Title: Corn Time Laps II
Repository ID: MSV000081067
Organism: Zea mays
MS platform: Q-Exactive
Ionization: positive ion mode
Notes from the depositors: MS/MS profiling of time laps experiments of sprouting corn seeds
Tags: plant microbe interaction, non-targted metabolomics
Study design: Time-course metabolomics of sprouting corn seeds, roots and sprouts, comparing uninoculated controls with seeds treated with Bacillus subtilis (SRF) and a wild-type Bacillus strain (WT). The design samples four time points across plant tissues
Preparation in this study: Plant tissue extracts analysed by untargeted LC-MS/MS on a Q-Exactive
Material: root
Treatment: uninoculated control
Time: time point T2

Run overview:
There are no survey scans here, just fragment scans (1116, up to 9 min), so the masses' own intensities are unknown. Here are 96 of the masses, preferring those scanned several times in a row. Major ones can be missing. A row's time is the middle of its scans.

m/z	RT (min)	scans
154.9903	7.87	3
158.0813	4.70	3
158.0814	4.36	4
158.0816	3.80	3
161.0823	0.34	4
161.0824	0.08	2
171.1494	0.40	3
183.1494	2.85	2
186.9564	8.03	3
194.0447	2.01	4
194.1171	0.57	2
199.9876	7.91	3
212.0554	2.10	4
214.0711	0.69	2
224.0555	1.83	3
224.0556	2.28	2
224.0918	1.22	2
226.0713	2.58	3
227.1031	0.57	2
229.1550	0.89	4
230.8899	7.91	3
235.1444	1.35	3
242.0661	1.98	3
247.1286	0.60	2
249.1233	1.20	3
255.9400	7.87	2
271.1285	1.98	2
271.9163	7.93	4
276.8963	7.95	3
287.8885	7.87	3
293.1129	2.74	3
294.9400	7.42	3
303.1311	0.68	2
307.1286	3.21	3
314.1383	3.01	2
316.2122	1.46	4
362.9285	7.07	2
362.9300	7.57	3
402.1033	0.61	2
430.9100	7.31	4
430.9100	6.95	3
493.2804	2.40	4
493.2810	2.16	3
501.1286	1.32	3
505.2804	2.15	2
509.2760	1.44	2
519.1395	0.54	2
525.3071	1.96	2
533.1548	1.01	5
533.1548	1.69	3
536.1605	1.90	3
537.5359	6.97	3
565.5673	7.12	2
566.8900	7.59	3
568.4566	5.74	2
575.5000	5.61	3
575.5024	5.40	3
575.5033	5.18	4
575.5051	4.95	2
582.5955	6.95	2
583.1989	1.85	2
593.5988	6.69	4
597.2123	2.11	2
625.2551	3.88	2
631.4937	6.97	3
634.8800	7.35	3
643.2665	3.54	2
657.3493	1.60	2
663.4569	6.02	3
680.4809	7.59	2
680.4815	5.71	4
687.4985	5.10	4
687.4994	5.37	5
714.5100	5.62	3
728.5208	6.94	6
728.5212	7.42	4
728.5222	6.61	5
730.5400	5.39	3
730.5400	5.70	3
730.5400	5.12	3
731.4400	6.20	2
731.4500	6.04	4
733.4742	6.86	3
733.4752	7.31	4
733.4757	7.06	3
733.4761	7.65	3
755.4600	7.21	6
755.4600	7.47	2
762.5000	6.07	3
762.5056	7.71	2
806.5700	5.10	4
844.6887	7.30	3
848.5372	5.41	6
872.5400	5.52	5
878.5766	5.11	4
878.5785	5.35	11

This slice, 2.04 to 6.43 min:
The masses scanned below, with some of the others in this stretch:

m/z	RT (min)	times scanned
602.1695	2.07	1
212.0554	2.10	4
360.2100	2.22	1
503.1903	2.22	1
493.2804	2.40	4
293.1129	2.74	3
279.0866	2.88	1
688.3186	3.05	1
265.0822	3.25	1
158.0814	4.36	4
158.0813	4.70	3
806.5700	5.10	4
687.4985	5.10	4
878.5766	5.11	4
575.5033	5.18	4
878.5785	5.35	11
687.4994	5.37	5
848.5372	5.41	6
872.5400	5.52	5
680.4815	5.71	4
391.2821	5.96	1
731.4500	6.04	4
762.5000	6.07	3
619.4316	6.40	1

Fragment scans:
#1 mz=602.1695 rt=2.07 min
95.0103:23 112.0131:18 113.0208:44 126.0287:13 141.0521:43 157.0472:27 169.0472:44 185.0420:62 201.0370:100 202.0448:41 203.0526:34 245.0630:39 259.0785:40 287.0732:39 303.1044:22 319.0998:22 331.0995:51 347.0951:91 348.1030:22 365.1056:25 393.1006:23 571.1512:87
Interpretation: Likely formula C23H33NO16 ([M+Na]+, ion C23H33NNaO16+). This ion alone may not settle the call.
Annotated peaks: m/z 95.0103 C3H4NaO2+ | m/z 113.0208 C3H6NaO3+ | m/z 141.0521 C5H10NaO3+ | m/z 157.0472 C5H10NaO4+ | m/z 169.0472 C6H10NaO4+ | m/z 185.0420 C6H10NaO5+ | m/z 201.0370 C6H10NaO6+ | m/z 203.0526 C6H12NaO6+ | m/z 245.0630 C8H14NaO7+ | m/z 259.0785 C9H16NaO7+ | m/z 287.0732 C10H16NaO8+ | m/z 303.1044 C11H20NaO8+ | m/z 319.0998 C11H20NaO9+ | m/z 331.0995 C12H20NaO9+ | m/z 347.0951 C12H20NaO10+ | m/z 365.1056 C12H22NaO11+ | m/z 393.1006 C13H22NaO12+ | m/z 571.1512 C22H30NNaO15+•

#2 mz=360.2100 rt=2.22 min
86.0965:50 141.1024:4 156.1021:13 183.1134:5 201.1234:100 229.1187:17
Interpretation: Fragments with one fitting formula: 156.1021 C8H14NO2+, 86.0965 C5H12N+.

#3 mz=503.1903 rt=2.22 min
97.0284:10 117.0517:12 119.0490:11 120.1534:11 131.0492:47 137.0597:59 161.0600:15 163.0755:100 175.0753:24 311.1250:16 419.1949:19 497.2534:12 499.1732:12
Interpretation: Composition C26H31O10+; not identified further.
Annotated peaks: m/z 97.0284 C5H5O2+ | m/z 119.0490 C8H7O+ | m/z 131.0492 C9H7O+ | m/z 137.0597 C8H9O2+ | m/z 161.0600 C10H9O2+ | m/z 163.0755 C10H11O2+ | m/z 175.0753 C11H11O2+

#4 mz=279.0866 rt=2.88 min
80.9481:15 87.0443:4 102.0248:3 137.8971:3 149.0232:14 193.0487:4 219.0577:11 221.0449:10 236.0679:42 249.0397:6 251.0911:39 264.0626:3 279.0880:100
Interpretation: Ion formula probably C14H15O6+.
Annotated peaks: m/z 87.0443 C4H7O2+ (C10H8O4 lost) | m/z 149.0232 C8H5O3+ (C6H10O3 lost) | m/z 193.0487 C10H9O4+ (C4H6O2 lost) | m/z 221.0449 C11H9O5+ (C3H6O lost) | m/z 236.0679 C12H12O5+• | m/z 249.0397 C12H9O6+ (C2H6 lost) | m/z 251.0911 C13H15O5+ (CO lost) | m/z 279.0880 C14H15O6+ (precursor)
Structure candidates for C14H14O6 [M+H]+, most likely first: 5-formyl-4,7,8-trimethoxy-3-methylcoumarin, COc1cc(C=O)c2c(OC)c(C)c(=O)oc2c1OC: 0.25 | other: 0.75

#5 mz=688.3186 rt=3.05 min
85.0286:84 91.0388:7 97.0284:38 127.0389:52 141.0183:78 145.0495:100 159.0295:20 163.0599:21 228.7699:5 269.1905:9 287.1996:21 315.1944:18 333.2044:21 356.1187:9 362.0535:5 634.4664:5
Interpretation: Likely formula C32H46O15 ([M+NH4]+, ion C32H50NO15+).
Annotated peaks: m/z 85.0286 C4H5O2+ | m/z 91.0388 C3H7O3+ | m/z 97.0284 C5H5O2+ | m/z 127.0389 C6H7O3+ | m/z 141.0183 C6H5O4+ | m/z 145.0495 C6H9O4+ | m/z 159.0295 C6H7O5+ | m/z 163.0599 C6H11O5+ | m/z 269.1905 C19H25O+ | m/z 287.1996 C19H27O2+ | m/z 315.1944 C20H27O3+ | m/z 356.1187 C12H22NO11+

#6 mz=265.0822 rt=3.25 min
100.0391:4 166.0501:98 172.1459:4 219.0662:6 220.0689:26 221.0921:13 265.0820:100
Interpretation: Likely formula C12H12N2O5 ([M+H]+, ion C12H13N2O5+).
Annotated peaks: m/z 100.0391 C4H6NO2+ (C8H7NO3 lost) | m/z 166.0501 C8H8NO3+ (C4H5NO2 lost) | m/z 221.0921 C11H13N2O3+ (CO2 lost) | m/z 265.0820 C12H13N2O5+ (precursor)

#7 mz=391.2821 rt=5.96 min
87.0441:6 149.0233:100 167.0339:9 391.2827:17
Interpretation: Ion formula probably C22H40NaO4+.

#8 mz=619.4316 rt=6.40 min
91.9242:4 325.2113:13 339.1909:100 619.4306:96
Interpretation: Candidate ion formulas, none certain: C35H59N2O7+ 0.26.

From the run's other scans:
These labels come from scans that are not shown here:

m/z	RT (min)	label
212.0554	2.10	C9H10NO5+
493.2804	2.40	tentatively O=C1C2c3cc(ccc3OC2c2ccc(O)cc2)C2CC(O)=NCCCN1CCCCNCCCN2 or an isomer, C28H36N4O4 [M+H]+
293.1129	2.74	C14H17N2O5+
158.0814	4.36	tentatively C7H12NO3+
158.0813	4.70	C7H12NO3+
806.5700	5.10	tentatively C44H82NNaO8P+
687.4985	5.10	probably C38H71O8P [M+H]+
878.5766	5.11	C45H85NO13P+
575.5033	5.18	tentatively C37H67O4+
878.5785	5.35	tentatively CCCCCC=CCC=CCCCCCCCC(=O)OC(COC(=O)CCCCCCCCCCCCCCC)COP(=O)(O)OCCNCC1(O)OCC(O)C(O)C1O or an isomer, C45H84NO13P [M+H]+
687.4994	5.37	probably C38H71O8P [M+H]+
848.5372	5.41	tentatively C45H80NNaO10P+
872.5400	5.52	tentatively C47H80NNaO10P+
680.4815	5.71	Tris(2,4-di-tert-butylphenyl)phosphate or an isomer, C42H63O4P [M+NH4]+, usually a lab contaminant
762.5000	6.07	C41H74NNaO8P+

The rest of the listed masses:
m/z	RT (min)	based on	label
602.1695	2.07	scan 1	probably C23H33NO16 [M+Na]+
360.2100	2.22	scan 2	unknown
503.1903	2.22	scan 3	C26H31O10+
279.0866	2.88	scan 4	tentatively C14H15O6+
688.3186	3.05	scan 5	probably C32H46O15 [M+NH4]+
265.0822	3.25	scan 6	probably C12H12N2O5 [M+H]+
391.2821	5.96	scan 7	tentatively C22H40NaO4+
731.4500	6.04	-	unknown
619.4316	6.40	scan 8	unknown